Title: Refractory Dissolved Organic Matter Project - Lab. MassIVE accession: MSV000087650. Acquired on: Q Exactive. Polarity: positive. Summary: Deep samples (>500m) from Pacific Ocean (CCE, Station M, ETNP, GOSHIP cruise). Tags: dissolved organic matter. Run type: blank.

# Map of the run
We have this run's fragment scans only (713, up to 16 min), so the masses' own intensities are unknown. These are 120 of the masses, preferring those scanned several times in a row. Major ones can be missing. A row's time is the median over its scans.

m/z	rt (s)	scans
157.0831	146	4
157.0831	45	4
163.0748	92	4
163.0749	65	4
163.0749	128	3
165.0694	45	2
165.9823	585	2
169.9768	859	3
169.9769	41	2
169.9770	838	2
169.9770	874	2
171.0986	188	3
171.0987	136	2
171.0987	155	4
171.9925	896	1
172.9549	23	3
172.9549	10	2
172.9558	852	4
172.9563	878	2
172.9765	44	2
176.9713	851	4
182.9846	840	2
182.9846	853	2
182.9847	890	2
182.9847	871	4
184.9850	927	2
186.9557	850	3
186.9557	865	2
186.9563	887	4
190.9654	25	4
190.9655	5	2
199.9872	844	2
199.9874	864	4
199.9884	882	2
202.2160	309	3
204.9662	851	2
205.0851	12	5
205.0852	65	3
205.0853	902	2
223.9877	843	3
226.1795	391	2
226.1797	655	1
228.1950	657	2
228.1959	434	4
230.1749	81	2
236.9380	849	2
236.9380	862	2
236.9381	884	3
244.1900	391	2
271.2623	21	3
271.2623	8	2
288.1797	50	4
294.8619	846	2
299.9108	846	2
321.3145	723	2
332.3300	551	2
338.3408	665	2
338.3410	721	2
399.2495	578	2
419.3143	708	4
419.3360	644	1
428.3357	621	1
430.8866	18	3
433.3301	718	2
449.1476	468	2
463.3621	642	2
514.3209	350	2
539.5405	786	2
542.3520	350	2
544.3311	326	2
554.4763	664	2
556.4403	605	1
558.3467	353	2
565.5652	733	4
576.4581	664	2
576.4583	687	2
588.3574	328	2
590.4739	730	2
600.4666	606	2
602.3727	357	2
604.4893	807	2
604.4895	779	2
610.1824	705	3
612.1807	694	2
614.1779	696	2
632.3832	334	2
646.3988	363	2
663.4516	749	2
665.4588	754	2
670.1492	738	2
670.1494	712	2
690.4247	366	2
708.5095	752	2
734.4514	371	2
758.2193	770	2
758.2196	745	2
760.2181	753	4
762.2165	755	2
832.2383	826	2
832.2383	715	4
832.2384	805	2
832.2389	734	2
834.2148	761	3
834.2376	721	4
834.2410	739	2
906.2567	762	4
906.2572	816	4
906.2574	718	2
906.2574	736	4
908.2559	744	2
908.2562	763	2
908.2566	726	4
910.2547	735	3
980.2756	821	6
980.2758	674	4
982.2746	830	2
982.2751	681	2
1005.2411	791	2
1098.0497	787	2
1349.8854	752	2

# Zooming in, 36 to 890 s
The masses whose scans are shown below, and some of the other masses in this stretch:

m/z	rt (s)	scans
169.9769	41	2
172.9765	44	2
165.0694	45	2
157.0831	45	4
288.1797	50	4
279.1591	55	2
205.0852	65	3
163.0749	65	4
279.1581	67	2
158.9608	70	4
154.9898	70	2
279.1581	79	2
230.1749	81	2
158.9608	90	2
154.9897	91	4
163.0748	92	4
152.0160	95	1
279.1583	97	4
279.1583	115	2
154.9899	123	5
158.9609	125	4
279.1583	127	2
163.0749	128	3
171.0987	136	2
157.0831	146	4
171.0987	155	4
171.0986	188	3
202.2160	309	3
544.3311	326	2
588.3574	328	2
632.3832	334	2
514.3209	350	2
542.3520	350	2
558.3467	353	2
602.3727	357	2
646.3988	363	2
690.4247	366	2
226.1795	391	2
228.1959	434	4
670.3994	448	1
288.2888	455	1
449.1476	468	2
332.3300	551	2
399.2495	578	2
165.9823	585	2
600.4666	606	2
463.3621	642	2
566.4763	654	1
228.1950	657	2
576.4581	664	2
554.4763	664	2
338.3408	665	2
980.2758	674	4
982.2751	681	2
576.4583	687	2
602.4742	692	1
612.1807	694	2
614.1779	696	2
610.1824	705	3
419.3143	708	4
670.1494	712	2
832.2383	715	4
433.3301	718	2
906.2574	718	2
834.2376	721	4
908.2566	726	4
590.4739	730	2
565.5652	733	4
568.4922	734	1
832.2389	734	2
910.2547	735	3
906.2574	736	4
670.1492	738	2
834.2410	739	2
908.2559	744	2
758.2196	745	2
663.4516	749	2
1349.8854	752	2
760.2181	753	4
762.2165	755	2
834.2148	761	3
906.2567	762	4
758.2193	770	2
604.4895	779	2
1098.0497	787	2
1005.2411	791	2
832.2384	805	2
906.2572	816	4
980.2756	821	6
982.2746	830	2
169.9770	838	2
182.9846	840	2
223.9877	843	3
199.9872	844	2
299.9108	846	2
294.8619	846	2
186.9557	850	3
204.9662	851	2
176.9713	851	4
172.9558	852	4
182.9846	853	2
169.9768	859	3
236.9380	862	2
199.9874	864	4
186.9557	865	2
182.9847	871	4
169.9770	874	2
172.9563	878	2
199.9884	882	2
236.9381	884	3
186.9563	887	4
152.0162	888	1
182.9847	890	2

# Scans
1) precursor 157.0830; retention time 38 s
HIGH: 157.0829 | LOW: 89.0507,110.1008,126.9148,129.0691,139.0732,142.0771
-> Mass differences fit H2O to 139.0732.

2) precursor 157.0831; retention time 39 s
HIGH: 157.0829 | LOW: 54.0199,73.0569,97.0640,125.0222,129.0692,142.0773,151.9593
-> Low-mass fragments fit 97.0640 C6H9O+.

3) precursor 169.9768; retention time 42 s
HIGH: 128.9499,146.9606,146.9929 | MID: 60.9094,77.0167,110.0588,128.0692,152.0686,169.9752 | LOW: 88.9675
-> Reads as inorganic or metal-containing ion.

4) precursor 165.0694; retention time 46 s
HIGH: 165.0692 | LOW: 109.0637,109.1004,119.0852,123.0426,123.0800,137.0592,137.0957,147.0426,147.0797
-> Unassigned.

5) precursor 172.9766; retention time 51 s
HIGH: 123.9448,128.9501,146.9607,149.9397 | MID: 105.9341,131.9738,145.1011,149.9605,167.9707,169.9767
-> Reads as inorganic or metal-containing ion.

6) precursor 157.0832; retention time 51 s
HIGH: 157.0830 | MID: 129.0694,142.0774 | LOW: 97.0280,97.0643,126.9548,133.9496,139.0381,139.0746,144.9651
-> Low-mass fragments fit 97.0280 C5H5O2+.

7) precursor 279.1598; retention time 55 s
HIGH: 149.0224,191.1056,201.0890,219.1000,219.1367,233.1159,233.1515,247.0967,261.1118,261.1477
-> Not annotated.

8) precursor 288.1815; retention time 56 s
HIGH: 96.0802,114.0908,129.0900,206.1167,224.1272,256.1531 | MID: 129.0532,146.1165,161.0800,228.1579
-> Low-mass fragments fit 146.1165 C7H16NO2+, 114.0908 C6H12NO+, 96.0802 C6H10N+.

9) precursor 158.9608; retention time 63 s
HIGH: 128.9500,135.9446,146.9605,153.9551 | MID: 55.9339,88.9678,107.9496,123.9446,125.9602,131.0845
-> Reads as inorganic or metal-containing ion.

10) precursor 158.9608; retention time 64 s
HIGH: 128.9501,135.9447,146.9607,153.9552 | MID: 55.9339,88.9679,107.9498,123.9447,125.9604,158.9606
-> Reads as inorganic or metal-containing ion.

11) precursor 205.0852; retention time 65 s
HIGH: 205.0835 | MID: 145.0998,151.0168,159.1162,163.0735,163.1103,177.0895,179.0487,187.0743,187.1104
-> Mass differences fit H2O to 187.0743, CO to 177.0895, C2H2O to 163.0735.

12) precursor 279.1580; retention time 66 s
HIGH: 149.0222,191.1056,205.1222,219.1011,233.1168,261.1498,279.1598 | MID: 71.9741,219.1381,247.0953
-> Ion C16H23O4+, likely [M+H]+ of C16H22O4; structure open. Likely class: Benzene and substituted derivatives.
Fragment ions: 149.0222: C8H5O3+ | 191.1056: C12H15O2+ (C4H8O2 lost) | 205.1222: C13H17O2+ (C3H6O2 lost) | 219.1011: C13H15O3+ (C3H8O lost) | 233.1168: C14H17O3+ (C2H6O lost) | 279.1598: C16H23O4+ (precursor)

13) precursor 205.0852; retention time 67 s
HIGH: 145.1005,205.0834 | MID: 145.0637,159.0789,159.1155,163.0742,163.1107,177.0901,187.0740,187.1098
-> Mass differences fit H2O to 187.0740, CO to 177.0901, C2H2O to 163.0742, CH2O2 to 159.0789. Low-mass fragments fit 145.1005 C11H13+.

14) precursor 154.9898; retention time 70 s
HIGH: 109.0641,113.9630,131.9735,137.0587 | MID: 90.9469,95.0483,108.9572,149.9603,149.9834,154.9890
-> Reads as inorganic or metal-containing ion.

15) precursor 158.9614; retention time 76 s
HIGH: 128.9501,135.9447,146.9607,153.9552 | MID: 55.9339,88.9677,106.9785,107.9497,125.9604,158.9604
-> Reads as salt cluster ion.

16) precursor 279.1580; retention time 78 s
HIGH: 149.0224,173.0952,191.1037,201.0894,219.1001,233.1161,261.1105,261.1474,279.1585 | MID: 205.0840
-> Ion C16H23O4+, likely [M+H]+ of C16H22O4; structure open.
Structure candidates for C16H22O4 [M+H]+, most likely first: 0.34 Dibutyl phthalate, CCCCOC(=O)c1ccccc1C(=O)OCCCC | 0.03 Octyl hydrogen phthalate, CCCCCCCCOC(=O)c1ccccc1C(=O)O | 0.03 2-Methyl butyl propyl phthalate, CCCOC(=O)c1ccccc1C(=O)OCC(C)CC | 0.03 Diisobutyl phthalate, CC(C)COC(=O)c1ccccc1C(=O)OCC(C)C | 0.57 none of these
Fragment ions: 149.0224: C8H5O3+ | 173.0952: C12H13O+ | 201.0894: C13H13O2+ | 205.0840: C12H13O3+ (C4H10O lost) | 219.1001: C13H15O3+ (C3H8O lost) | 233.1161: C14H17O3+ (C2H6O lost) | 261.1474: C16H21O3+ (H2O lost) | 279.1585: C16H23O4+ (precursor)

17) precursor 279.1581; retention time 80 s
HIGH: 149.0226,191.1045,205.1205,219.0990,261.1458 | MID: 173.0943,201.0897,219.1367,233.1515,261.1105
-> Ion C16H23O4+, likely [M+H]+ of C16H22O4; structure open.

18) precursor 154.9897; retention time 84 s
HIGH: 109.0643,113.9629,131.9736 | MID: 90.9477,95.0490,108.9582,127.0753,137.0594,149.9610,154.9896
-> Reads as inorganic or metal-containing ion.

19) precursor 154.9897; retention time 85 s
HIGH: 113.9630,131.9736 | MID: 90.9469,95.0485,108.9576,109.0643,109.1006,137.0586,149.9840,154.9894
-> Probably not a sample metabolite as such: iron adduct ion, FeC4H7N2O+.

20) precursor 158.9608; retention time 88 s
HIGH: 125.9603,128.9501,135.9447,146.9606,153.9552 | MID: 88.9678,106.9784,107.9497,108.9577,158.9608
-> Reads as inorganic or metal-containing ion.

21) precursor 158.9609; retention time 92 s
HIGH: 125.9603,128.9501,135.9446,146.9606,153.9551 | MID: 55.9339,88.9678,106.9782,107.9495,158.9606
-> Reads as inorganic or metal-containing ion.

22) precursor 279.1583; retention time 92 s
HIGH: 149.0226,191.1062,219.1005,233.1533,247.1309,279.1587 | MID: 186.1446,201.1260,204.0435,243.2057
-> Ion C16H23O4+, likely [M+H]+ of C16H22O4; structure open.
Fragment ions: 149.0226: C8H5O3+ | 191.1062: C12H15O2+ (C4H8O2 lost) | 201.1260: C14H17O+ (C2H6O3 lost) | 219.1005: C13H15O3+ (C3H8O lost) | 233.1533: C15H21O2+ (CH2O2 lost) | 247.1309: C15H19O3+ (CH4O lost) | 279.1587: C16H23O4+ (precursor)

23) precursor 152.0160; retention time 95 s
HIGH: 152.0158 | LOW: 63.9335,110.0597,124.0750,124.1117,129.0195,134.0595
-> Ion formula probably C7H6NOS+.

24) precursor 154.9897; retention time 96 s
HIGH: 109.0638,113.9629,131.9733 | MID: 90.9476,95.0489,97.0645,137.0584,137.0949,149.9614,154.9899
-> Reads as inorganic or metal-containing ion.

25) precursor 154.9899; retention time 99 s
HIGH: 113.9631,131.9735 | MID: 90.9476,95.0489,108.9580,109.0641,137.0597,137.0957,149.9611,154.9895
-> Reads as inorganic or metal-containing ion.

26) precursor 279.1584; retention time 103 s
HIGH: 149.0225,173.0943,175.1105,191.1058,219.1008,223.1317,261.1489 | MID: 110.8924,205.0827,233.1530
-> Ion C16H23O4+, likely [M+H]+ of C16H22O4; structure open. Likely class: Benzene and substituted derivatives.
Structure candidates for C16H22O4 [M+H]+, most likely first: 0.34 Dibutyl phthalate, CCCCOC(=O)c1ccccc1C(=O)OCCCC | 0.03 Diisobutyl phthalate, CC(C)COC(=O)c1ccccc1C(=O)OCC(C)C | 0.03 Octyl hydrogen phthalate, CCCCCCCCOC(=O)c1ccccc1C(=O)O | 0.60 none of these
Fragment ions: 149.0225: C8H5O3+ | 175.1105: C12H15O+ | 191.1058: C12H15O2+ (C4H8O2 lost) | 219.1008: C13H15O3+ (C3H8O lost) | 223.1317: C13H19O3+ (C3H4O lost) | 233.1530: C15H21O2+ (CH2O2 lost)

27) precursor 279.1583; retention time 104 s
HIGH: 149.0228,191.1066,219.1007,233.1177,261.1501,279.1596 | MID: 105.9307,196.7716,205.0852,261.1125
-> [M+H]+ of C16H22O4; a weak lead is Dibutyl phthalate, CCCCOC(=O)c1ccccc1C(=O)OCCCC or something close to it. Likely class: Benzene and substituted derivatives.
Structure candidates for C16H22O4 [M+H]+, most likely first: 0.43 Dibutyl phthalate, CCCCOC(=O)c1ccccc1C(=O)OCCCC | 0.08 Butyl isobutyl phthalate, CCCCOC(=O)c1ccccc1C(=O)OCC(C)C | 0.04 Diisobutyl phthalate, CC(C)COC(=O)c1ccccc1C(=O)OCC(C)C | 0.45 none of these
Fragment ions: 149.0228: C8H5O3+ | 191.1066: C12H15O2+ (C4H8O2 lost) | 205.0852: C12H13O3+ (C4H10O lost) | 219.1007: C13H15O3+ (C3H8O lost) | 279.1596: C16H23O4+ (precursor)

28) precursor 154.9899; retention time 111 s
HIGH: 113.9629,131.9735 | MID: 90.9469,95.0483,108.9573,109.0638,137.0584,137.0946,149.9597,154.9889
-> Reads as inorganic or metal-containing ion.

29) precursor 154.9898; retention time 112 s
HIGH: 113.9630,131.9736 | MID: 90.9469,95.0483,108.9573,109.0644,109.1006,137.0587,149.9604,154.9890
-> Reads as inorganic or metal-containing ion.

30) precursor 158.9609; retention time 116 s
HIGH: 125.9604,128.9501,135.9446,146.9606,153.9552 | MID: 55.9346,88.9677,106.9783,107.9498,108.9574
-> Reads as inorganic or metal-containing ion.

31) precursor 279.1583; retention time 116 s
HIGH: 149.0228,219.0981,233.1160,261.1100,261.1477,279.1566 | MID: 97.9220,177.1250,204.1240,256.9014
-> Ion C16H23O4+, likely [M+H]+ of C16H22O4; structure open. Likely class: Benzene and substituted derivatives.
Structure candidates for C16H22O4 [M+H]+, most likely first: 0.18 Octyl hydrogen phthalate, CCCCCCCCOC(=O)c1ccccc1C(=O)O | 0.04 Diisobutyl phthalate, CC(C)COC(=O)c1ccccc1C(=O)OCC(C)C | 0.03 Dibutyl phthalate, CCCCOC(=O)c1ccccc1C(=O)OCCCC | 0.75 none of these
Fragment ions: 149.0228: C8H5O3+ | 233.1160: C14H17O3+ (C2H6O lost) | 261.1477: C16H21O3+ (H2O lost) | 279.1566: C16H23O4+ (precursor)

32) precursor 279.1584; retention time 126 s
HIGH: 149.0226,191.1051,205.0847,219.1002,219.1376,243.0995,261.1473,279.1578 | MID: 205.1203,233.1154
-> [M+H]+ of C16H22O4; a weak lead is Dibutyl phthalate, CCCCOC(=O)c1ccccc1C(=O)OCCCC or something close to it. Likely class: Benzene and substituted derivatives.
Structure candidates for C16H22O4 [M+H]+, most likely first: 0.43 Dibutyl phthalate, CCCCOC(=O)c1ccccc1C(=O)OCCCC | 0.09 Butyl isobutyl phthalate, CCCCOC(=O)c1ccccc1C(=O)OCC(C)C | 0.48 none of these
Fragment ions: 149.0226: C8H5O3+ | 191.1051: C12H15O2+ (C4H8O2 lost) | 205.0847: C12H13O3+ (C4H10O lost) | 219.1002: C13H15O3+ (C3H8O lost) | 219.1376: C14H19O2+ (C2H4O2 lost) | 233.1154: C14H17O3+ (C2H6O lost) | 261.1473: C16H21O3+ (H2O lost) | 279.1578: C16H23O4+ (precursor)

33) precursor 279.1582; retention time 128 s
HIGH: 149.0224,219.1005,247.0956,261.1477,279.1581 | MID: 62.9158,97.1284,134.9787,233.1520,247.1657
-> Ion C16H23O4+, likely [M+H]+ of C16H22O4; structure open.
Fragment ions: 149.0224: C8H5O3+ | 219.1005: C13H15O3+ (C3H8O lost) | 233.1520: C15H21O2+ (CH2O2 lost) | 261.1477: C16H21O3+ (H2O lost) | 279.1581: C16H23O4+ (precursor)

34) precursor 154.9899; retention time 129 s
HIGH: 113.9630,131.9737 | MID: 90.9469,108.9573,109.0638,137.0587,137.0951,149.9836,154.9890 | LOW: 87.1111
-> Reads as inorganic or metal-containing ion.

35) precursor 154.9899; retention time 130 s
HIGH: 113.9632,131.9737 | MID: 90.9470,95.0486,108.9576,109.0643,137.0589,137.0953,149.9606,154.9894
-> Reads as inorganic or metal-containing ion.

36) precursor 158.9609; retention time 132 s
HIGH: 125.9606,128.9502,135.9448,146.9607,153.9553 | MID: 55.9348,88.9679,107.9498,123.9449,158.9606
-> Reads as inorganic or metal-containing ion.

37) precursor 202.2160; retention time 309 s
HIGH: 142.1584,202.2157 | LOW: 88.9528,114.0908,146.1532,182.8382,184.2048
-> Ion C12H28NO+, likely [M+H]+ of C12H27NO; structure open.
Fragment ions: 142.1584: C9H20N+ (C3H8O lost) | 146.1532: C8H20NO+ (C4H8 lost) | 184.2048: C12H26N+ (H2O lost) | 202.2157: C12H28NO+ (precursor)

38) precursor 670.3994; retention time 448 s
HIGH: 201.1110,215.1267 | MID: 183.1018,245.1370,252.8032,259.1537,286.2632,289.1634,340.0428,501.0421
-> Ion C31H60NO14+, likely [M+NH4]+ of C31H56O14; structure open. Likely class: Carboxylic acids and derivatives.
Structure candidates for C31H56O14 [M+NH4]+, most likely first: 0.19 O=C(O)CCCCCCCC(=O)OCCOCCOCCOCCOCCOCCOCCOC(=O)CCCCCCC(=O)O (in silico) | 0.81 none of these
Fragment ions: 201.1110: C10H17O4+ | 215.1267: C11H19O4+ | 245.1370: C12H21O5+ | 259.1537: C13H23O5+ | 289.1634: C14H25O6+

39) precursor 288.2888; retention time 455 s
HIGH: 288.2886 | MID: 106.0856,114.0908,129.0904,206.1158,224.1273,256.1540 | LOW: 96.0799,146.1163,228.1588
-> Ion formula C17H38NO2+; adduct and structure open.
Fragment ions: 129.0904: C7H13O2+ | 288.2886: C17H38NO2+ (precursor)

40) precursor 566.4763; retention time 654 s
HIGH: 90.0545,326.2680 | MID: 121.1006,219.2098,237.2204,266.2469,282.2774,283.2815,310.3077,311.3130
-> Ion C34H64NO5+, likely [M+H]+ of C34H63NO5; structure open. Likely class: Carboxylic acids and derivatives.
Structure candidates for C34H63NO5 [M+H]+, most likely first: 0.21 COC(=O)CNC(=O)CC(CCCCCCCCCCC(C)C)OC(=O)CCC=CCCCCCCCC(C)C (in silico) | 0.79 none of these
Fragment ions: 90.0545: C3H8NO2+ | 121.1006: C9H13+ | 219.2098: C16H27+ | 237.2204: C16H29O+ | 266.2469: C17H32NO+ | 282.2774: C18H36NO+ | 326.2680: C19H36NO3+

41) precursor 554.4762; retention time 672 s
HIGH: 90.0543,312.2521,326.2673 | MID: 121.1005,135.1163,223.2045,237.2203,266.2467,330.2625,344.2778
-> Ion formula C33H64NO5+; adduct and structure open. Likely class: Carboxylic acids and derivatives.
Fragment ions: 90.0543: C3H8NO2+ | 121.1005: C9H13+ | 135.1163: C10H15+ | 223.2045: C15H27O+ | 237.2203: C16H29O+ | 266.2467: C17H32NO+ | 312.2521: C18H34NO3+ | 326.2673: C19H36NO3+ | 330.2625: C18H36NO4+ | 344.2778: C19H38NO4+

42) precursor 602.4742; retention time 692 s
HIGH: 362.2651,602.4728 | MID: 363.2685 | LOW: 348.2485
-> Ion C35H65NNaO5+, likely [M+Na]+ of C35H65NO5; structure open. Likely class: Carboxylic acids and derivatives.
Structure candidates for C35H65NO5 [M+Na]+, most likely first: 0.13 COC(=O)CNC(=O)CC(CCCCCCCCCCCC(C)C)OC(=O)CCC=CCCCCCCCC(C)C | 0.12 2-[9-[(Z)-pentadec-9-enoyl]oxyoctadecanoylamino]acetic acid, CCCCCC=CCCCCCCCC(=O)OC(CCCCCCCCC)CCCCCCCC(=O)NCC(=O)O | 0.07 CC(C)CCCCCCCC=CCCC(=O)OC(CCCCCCCCCCCCC(C)C)CC(=O)NCC(=O)O (in silico) | 0.68 none of these
Fragment ions: 362.2651: C20H37NNaO3+ | 602.4728: C35H65NNaO5+ (precursor)

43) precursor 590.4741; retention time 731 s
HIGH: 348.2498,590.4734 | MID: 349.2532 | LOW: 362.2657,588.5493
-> Ion C34H65NNaO5+, likely [M+Na]+ of C34H65NO5; structure open. Likely class: Carboxylic acids and derivatives.
Fragment ions: 348.2498: C19H35NNaO3+ | 590.4734: C34H65NNaO5+ (precursor)

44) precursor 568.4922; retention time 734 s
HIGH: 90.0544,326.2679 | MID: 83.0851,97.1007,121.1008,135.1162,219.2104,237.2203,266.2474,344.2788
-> Elutes with scan 43, and together they fit one molecule, C34H65NO5, as [M+Na]+ there and [M+H]+ here. That would make the ion C34H66NO5+.
Fragment ions: 83.0851: C6H11+ | 90.0544: C3H8NO2+ | 97.1007: C7H13+ | 121.1008: C9H13+ | 135.1162: C10H15+ | 219.2104: C16H27+ | 237.2203: C16H29O+ | 266.2474: C17H32NO+ | 326.2679: C19H36NO3+ | 344.2788: C19H38NO4+

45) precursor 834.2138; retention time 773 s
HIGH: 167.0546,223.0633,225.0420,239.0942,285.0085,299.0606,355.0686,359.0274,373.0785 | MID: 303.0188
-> Reads as siloxane background ion.

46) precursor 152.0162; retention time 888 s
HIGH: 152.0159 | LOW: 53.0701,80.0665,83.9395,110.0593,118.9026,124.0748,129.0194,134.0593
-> Ion formula probably C7H6NOS+.

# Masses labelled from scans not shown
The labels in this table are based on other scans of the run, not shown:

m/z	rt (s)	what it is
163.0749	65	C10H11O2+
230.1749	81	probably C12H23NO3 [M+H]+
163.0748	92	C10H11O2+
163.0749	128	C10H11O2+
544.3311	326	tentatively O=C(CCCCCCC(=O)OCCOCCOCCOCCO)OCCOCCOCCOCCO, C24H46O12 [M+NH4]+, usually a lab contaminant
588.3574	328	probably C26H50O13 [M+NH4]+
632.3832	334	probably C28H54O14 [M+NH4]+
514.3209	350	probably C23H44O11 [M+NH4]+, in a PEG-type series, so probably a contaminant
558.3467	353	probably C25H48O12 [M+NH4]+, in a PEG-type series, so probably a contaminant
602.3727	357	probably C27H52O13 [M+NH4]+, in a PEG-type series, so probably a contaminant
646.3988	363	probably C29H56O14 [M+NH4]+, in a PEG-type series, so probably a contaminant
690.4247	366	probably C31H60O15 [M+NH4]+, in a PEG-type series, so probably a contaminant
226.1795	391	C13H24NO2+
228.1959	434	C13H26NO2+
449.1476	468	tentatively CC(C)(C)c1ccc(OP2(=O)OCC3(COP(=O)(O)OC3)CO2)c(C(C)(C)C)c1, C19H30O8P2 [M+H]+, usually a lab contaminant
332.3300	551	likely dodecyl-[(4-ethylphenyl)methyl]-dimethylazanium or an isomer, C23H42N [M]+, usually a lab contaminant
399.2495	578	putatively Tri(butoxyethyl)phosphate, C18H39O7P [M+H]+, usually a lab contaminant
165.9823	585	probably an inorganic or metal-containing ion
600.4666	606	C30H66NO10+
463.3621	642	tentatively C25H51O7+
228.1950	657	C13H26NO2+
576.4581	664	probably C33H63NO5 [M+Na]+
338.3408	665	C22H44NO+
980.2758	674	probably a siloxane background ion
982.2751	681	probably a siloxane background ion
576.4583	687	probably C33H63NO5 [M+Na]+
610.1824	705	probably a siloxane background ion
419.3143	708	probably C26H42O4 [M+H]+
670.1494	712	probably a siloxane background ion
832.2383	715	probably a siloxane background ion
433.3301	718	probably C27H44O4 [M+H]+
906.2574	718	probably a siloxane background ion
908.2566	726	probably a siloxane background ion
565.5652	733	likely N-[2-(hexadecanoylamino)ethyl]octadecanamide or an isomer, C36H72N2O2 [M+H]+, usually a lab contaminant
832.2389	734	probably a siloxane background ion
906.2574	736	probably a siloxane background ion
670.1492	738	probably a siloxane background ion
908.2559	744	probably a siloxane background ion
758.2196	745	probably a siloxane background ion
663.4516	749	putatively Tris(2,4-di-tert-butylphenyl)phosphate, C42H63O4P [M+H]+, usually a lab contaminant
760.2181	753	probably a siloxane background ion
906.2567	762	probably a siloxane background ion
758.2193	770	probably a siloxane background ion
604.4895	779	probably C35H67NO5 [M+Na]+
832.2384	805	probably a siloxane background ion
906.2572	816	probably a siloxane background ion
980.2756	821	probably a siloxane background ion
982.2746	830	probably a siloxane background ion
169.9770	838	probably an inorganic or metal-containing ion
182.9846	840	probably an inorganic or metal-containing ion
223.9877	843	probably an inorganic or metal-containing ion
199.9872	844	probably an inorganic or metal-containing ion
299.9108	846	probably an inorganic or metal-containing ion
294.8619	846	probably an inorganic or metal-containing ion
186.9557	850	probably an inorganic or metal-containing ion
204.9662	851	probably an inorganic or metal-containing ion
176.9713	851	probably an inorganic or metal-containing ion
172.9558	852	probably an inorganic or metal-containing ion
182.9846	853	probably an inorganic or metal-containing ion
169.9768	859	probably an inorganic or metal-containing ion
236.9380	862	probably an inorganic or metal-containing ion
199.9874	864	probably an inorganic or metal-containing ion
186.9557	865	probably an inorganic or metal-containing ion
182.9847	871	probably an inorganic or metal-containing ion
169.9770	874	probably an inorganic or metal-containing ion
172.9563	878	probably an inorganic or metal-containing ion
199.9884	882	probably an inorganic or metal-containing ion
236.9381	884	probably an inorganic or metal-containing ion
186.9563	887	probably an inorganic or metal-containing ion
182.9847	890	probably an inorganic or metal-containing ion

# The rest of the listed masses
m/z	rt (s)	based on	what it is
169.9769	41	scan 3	probably an inorganic or metal-containing ion
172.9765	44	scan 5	probably an inorganic or metal-containing ion
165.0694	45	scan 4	unknown
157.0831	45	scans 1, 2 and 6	unknown
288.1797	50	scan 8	unknown
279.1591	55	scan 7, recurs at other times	unknown (perhaps background, or a peak's tail)
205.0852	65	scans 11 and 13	unknown
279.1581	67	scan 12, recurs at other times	probably C16H22O4 [M+H]+ (perhaps background, or a peak's tail)
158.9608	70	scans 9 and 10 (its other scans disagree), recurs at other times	probably an inorganic or metal-containing ion (perhaps background, or a peak's tail)
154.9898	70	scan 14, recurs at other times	probably an inorganic or metal-containing ion (perhaps background, or a peak's tail)
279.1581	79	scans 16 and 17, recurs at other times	probably C16H22O4 [M+H]+ (perhaps background, or a peak's tail)
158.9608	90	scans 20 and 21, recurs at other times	probably an inorganic or metal-containing ion (perhaps background, or a peak's tail)
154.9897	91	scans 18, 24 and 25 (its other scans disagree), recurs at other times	probably an inorganic or metal-containing ion (perhaps background, or a peak's tail)
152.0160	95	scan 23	tentatively C7H6NOS+
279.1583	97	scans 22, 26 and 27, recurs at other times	tentatively Dibutyl phthalate or an isomer, C16H22O4 [M+H]+, usually a lab contaminant (perhaps background, or a peak's tail)
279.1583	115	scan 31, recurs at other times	probably C16H22O4 [M+H]+ (perhaps background, or a peak's tail)
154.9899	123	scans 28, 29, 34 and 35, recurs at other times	probably an inorganic or metal-containing ion (perhaps background, or a peak's tail)
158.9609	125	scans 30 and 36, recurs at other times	probably an inorganic or metal-containing ion (perhaps background, or a peak's tail)
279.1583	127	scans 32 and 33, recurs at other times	tentatively Dibutyl phthalate or an isomer, C16H22O4 [M+H]+, usually a lab contaminant (perhaps background, or a peak's tail)
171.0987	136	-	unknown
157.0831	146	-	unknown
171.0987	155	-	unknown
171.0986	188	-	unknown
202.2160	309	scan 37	probably C12H27NO [M+H]+
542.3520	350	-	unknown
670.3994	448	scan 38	probably C31H56O14 [M+NH4]+
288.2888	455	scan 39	C17H38NO2+
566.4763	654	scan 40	probably C34H63NO5 [M+H]+
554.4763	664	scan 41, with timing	probably [M+H]+ of the molecule that gives 576.4581 (C33H63NO5)
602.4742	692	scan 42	probably C35H65NO5 [M+Na]+
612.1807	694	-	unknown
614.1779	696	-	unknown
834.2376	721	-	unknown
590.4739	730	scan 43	probably C34H65NO5 [M+Na]+
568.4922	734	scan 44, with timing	probably [M+H]+ of the molecule that gives 590.4739 (C34H65NO5)
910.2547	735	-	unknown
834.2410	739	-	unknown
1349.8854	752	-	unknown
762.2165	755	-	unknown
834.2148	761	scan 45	probably a siloxane background ion
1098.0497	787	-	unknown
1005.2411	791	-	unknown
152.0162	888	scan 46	tentatively C7H6NOS+

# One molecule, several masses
- At 664 s, 2 masses probably come from one molecule, C33H63NO5: 576.4581 [M+Na]+ and 554.4763 [M+H]+.
- At 730 s, 2 masses probably come from one molecule, C34H65NO5: 590.4739 [M+Na]+ and 568.4922 [M+H]+.